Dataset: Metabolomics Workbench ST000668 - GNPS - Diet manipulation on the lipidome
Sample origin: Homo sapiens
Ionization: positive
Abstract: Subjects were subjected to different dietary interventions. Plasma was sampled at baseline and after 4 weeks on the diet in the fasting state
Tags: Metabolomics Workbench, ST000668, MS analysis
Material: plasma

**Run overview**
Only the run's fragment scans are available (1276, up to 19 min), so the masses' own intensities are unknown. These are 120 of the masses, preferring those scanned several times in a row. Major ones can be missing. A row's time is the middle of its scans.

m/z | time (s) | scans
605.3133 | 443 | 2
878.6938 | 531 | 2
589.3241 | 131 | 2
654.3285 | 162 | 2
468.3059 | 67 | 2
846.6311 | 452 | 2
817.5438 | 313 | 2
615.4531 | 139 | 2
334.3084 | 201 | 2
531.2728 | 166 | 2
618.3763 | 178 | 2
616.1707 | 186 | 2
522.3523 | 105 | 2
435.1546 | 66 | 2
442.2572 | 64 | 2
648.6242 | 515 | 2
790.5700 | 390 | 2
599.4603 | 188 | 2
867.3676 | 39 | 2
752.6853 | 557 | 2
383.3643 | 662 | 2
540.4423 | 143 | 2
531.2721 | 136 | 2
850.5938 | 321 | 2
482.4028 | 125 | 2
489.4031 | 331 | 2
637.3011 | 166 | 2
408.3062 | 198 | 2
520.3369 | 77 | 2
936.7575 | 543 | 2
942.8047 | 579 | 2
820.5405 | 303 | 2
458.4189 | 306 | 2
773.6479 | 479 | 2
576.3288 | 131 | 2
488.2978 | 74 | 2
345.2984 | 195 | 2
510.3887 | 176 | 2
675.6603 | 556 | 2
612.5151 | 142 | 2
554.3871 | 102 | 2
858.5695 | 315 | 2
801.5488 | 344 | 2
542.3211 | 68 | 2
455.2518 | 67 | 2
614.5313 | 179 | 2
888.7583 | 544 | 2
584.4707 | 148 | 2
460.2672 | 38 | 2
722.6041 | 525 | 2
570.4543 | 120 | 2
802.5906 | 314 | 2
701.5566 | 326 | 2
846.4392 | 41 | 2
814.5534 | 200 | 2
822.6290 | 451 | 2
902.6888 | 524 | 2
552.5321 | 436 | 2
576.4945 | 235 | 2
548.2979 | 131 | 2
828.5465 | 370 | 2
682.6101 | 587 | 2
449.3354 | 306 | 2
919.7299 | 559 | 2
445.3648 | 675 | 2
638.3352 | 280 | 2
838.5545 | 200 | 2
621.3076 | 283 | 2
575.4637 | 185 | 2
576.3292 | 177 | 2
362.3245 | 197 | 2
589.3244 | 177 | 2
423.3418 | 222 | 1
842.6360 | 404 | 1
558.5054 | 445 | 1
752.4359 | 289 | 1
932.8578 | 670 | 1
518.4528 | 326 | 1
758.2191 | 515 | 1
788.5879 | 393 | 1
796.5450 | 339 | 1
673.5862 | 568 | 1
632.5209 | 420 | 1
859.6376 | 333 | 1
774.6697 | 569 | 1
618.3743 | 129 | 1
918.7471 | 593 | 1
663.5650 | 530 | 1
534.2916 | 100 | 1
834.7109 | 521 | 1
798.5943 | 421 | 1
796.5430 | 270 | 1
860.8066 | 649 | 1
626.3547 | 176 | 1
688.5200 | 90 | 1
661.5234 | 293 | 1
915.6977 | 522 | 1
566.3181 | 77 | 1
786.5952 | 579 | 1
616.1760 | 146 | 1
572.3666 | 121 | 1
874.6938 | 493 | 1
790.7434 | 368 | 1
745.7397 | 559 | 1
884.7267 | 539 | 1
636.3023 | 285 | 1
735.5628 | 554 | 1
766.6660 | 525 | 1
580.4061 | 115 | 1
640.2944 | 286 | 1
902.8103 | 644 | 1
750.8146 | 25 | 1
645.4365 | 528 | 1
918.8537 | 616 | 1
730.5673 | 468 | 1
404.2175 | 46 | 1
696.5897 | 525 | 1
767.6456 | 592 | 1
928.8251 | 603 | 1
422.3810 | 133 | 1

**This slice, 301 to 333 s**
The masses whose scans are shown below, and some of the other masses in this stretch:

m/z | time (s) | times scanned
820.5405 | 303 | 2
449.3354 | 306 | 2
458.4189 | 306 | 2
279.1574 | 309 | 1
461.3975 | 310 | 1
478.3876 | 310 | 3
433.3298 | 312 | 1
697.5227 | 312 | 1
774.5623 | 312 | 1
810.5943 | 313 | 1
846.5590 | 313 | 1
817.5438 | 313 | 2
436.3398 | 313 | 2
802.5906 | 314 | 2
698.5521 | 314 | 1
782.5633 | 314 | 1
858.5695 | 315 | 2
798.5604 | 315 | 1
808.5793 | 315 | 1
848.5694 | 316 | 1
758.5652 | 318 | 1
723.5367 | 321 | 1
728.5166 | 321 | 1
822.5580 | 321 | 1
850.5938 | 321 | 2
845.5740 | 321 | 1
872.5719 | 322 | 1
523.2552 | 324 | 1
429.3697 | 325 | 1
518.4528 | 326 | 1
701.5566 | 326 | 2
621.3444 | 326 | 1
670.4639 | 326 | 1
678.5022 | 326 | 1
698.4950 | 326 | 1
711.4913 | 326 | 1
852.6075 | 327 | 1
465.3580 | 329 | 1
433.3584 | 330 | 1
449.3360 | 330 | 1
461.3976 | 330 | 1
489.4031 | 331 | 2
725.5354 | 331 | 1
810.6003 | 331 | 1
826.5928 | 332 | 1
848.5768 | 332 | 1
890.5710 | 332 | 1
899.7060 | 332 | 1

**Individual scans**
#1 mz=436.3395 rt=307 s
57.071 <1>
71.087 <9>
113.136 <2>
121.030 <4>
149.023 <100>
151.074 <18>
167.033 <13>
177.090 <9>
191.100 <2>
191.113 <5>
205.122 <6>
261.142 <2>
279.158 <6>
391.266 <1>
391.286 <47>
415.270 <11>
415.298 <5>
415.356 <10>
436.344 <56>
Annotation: Likely Diisononyl phthalate, CC(C)CCCCCCOC(=O)c1ccccc1C(=O)OCCCCCCC(C)C or a close isomer (C26H42O4, [M+NH4]+). This scan alone may not settle the call.
Peak formulas, by exact mass:
- 149.023 = C8H5O3+
- 167.033 = C8H7O4+
- 177.090 = C11H13O2+
- 205.122 = C13H17O2+
- 279.158 = C16H23O4+
- 436.344 = C26H46NO4+ precursor

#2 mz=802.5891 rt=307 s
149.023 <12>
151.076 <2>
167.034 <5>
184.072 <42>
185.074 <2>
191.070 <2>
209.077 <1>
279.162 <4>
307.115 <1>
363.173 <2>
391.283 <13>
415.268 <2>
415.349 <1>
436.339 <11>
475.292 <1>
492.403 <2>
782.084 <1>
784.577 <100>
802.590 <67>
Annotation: Best ion formula, uncertain: C44H85NO9P+.

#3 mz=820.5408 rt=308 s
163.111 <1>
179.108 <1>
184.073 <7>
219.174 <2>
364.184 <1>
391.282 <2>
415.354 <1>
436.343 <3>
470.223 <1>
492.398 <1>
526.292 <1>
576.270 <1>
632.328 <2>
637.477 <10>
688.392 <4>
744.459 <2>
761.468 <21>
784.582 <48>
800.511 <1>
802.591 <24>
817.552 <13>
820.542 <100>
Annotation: Best ion formula, uncertain: C44H80NNaO9P+. This scan alone may not settle the call.

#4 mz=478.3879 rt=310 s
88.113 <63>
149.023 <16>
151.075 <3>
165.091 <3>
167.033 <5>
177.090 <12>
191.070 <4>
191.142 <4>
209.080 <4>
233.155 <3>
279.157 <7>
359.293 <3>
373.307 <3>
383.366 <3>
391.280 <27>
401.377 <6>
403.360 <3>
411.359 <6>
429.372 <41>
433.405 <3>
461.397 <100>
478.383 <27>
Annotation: Best ion formula, uncertain: C29H52NO4+. This scan alone may not settle the call.

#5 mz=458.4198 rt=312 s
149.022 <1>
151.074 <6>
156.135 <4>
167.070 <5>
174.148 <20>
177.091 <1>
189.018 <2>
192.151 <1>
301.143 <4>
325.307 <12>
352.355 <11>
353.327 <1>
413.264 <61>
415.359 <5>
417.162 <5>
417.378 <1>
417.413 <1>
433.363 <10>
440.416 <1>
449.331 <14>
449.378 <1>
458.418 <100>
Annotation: Best ion formula, uncertain: C27H56NO4+. This scan alone may not settle the call.

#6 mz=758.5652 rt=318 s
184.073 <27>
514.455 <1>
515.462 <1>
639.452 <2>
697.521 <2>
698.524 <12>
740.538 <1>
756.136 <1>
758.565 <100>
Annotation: Level 3: PC 34:2 | C42H80NO8P | [M+H]+. Sum composition; the individual chains are not resolved.
Peak formulas, by exact mass:
- 184.073 = C5H15NO4P+
- 698.524 = C40H75O7P+•
- 758.565 = C42H81NO8P+ precursor

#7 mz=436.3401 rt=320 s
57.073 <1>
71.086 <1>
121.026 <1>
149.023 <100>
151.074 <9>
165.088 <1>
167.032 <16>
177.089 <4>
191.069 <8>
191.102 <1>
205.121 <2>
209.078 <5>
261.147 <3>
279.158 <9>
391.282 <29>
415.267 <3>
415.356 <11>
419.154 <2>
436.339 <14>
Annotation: Best ion formula, uncertain: C26H46NO4+. May be an in-source fragment.
Peak formulas, by exact mass:
- 149.023 = C8H5O3+
- 151.074 = C9H11O2+
- 279.158 = C16H23O4+
- 391.282 = C24H39O4+
- 436.339 = C26H46NO4+ precursor

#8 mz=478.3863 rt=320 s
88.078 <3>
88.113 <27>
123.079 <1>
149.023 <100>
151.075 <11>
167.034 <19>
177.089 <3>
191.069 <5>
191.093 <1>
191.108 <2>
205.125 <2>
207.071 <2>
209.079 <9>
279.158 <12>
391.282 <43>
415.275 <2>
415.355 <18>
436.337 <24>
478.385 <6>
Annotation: Best ion formula, uncertain: C29H52NO4+.
Peak formulas, by exact mass:
- 149.023 = C8H5O3+
- 151.075 = C9H11O2+
- 167.034 = C8H7O4+
- 191.069 = C11H11O3+
- 209.079 = C11H13O4+
- 279.158 = C16H23O4+
- 391.282 = C24H39O4+
- 415.355 = C28H47O2+
- 478.385 = C29H52NO4+ precursor

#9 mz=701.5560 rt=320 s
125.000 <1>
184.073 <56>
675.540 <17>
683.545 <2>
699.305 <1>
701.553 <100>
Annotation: [M+H]+ of SM 34:2;O2, C39H77N2O6P (rule-based lipid annotation).
Peak formulas, by exact mass:
- 184.073 = C5H15NO4P+
- 675.540 = C37H76N2O6P+
- 701.553 = C39H78N2O6P+ precursor

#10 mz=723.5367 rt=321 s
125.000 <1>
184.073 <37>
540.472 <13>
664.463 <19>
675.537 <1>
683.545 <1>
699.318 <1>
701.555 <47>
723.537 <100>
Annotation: The ion is C39H77N2NaO6P+. Likely class: Sphingolipids.
Peak formulas, by exact mass:
- 540.472 = C34H63NNaO2+
- 664.463 = C36H68NNaO6P+
- 723.537 = C39H77N2NaO6P+ precursor

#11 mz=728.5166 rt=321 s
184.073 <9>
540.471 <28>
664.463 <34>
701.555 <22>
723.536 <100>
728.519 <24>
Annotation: Best ion formula, uncertain: C40H75NO8P+. This scan alone may not settle the call. Some main peaks are unassigned, so the spectrum may be mixed.

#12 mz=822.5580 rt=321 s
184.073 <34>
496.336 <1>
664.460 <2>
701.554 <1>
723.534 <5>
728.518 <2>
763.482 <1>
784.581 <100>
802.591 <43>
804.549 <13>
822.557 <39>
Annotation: Best ion formula, uncertain: C44H82NNaO9P+. This ion alone may not settle the call. Some main peaks are unassigned, so the spectrum may be mixed.

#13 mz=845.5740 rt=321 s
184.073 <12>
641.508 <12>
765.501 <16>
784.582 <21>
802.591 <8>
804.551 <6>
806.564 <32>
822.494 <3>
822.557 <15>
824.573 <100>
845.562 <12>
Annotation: Best ion formula, uncertain: C48H82N2O8P+. Some main peaks are unassigned, so the spectrum may be mixed.

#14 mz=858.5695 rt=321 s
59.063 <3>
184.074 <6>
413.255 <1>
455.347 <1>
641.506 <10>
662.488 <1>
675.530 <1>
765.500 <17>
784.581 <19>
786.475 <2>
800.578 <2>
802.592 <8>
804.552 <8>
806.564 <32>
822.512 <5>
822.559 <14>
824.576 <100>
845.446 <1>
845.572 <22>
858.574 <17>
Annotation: Best ion formula, uncertain: C50H76N5O7+. This ion alone may not settle the call.

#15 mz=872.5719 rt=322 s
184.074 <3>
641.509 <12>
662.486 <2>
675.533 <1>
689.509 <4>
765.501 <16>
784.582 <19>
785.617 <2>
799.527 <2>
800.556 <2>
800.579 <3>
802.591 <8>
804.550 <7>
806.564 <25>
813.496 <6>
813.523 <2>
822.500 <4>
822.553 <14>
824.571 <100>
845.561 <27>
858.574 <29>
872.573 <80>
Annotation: Best ion formula, uncertain: C48H84NNaO9P+.

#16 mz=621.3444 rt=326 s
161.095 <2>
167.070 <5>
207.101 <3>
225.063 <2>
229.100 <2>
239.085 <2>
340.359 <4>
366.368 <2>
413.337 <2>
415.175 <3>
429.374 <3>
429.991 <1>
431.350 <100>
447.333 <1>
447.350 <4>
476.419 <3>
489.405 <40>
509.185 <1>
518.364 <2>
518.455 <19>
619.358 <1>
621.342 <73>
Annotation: Reads as siloxane background ion. This scan alone may not settle the call.

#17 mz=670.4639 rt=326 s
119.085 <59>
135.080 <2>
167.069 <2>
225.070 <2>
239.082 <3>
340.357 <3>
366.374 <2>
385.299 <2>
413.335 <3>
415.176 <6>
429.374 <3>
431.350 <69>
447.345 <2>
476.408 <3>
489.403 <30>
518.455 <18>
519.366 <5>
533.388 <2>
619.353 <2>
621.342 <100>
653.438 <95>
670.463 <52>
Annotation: Best ion formula, uncertain: C40H64NO7+. This scan alone may not settle the call.
Peak formulas, by exact mass:
- 119.085 = C9H11+
- 431.350 = C28H47O3+
- 518.455 = C33H60NO3+
- 519.366 = C31H51O6+
- 653.438 = C40H61O7+
- 670.463 = C40H64NO7+ precursor

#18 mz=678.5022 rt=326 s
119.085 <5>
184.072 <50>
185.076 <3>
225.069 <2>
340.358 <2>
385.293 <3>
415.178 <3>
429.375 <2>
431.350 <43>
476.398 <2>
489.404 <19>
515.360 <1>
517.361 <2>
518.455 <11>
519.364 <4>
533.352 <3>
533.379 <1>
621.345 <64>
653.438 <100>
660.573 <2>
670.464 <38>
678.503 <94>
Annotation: PC 28:0, C36H72NO8P, [M+H]+; phosphatidylcholine by its class-specific fragments. Sum composition; the individual chains are not resolved.
Peak formulas, by exact mass:
- 119.085 = C9H11+
- 184.072 = C5H15NO4P+
- 489.404 = C28H58O4P+
- 518.455 = C33H60NO3+
- 678.503 = C36H73NO8P+ precursor

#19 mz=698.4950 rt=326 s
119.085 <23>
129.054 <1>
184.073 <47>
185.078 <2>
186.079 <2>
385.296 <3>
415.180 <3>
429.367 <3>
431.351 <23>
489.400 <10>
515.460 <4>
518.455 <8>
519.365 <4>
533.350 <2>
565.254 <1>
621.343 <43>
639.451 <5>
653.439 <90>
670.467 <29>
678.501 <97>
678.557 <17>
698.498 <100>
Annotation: Mass differences fit C2H4 to 670.467, C2H7N to 653.439. Small ions: 119.085 C9H11+. No formula scored well. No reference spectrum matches.

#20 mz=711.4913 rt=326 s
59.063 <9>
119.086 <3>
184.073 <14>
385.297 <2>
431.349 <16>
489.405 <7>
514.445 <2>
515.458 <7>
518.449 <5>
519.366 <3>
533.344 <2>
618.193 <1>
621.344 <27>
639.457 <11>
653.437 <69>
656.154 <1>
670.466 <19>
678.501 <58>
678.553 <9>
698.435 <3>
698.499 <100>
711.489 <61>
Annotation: Best ion formula, uncertain: C42H67N2O7+. This ion alone may not settle the call.

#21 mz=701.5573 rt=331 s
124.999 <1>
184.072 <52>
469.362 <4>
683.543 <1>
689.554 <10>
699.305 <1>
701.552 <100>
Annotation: SM 34:2;O2, C39H77N2O6P, [M+H]+; sphingomyelin by its class-specific fragments. Sum composition; the individual chains are not resolved.
Peak formulas, by exact mass:
- 184.072 = C5H15NO4P+
- 701.552 = C39H78N2O6P+ precursor

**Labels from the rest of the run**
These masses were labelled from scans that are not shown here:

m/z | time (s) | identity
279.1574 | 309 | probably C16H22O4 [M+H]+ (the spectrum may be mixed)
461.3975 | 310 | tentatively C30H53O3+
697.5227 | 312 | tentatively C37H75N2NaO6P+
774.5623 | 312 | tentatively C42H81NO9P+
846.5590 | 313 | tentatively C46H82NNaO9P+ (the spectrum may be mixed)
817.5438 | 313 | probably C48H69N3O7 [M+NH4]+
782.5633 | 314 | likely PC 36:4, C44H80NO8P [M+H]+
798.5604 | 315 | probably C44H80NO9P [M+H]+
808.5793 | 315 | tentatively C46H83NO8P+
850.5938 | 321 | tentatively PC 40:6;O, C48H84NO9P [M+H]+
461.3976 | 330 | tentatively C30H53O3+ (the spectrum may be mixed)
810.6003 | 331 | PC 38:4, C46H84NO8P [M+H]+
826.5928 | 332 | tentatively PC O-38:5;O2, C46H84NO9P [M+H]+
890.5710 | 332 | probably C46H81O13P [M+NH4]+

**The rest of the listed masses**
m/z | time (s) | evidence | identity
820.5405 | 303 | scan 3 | tentatively C44H80NNaO9P+
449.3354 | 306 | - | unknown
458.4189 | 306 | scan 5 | tentatively C27H56NO4+
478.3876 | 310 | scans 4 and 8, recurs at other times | tentatively C29H52NO4+ (perhaps background, or a peak's tail)
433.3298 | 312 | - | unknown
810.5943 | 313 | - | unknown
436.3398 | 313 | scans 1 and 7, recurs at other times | likely Diisononyl phthalate or an isomer, C26H42O4 [M+NH4]+, usually a lab contaminant (perhaps background, or a peak's tail)
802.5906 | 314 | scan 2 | tentatively C44H85NO9P+
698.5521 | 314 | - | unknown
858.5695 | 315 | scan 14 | tentatively C50H76N5O7+
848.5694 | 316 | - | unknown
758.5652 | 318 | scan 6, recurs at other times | PC 34:2, C42H80NO8P [M+H]+ (perhaps background, or a peak's tail)
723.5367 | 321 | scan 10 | C39H77N2NaO6P+
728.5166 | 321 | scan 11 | tentatively C40H75NO8P+ (the spectrum may be mixed)
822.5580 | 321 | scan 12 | tentatively C44H82NNaO9P+ (the spectrum may be mixed)
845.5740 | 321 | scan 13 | tentatively C48H82N2O8P+ (the spectrum may be mixed)
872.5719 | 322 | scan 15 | tentatively C48H84NNaO9P+
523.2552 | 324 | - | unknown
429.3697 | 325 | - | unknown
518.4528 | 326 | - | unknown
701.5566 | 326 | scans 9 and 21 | SM 34:2;O2, C39H77N2O6P [M+H]+
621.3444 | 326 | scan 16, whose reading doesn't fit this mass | unknown
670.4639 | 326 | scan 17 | tentatively C40H64NO7+
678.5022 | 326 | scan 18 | PC 28:0, C36H72NO8P [M+H]+
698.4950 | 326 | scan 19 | unknown
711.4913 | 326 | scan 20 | tentatively C42H67N2O7+
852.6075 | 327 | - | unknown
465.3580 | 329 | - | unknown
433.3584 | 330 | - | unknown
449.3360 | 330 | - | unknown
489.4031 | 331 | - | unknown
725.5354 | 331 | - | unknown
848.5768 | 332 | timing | probably [M+Na]+ of the molecule that gives 826.5928 (tentatively PC O-38:5;O2)
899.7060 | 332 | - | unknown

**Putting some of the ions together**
- At 332 s, 2 masses probably come from one molecule, tentatively PC O-38:5;O2 (C46H84NO9P): 826.5928 [M+H]+ and 848.5768 [M+Na]+.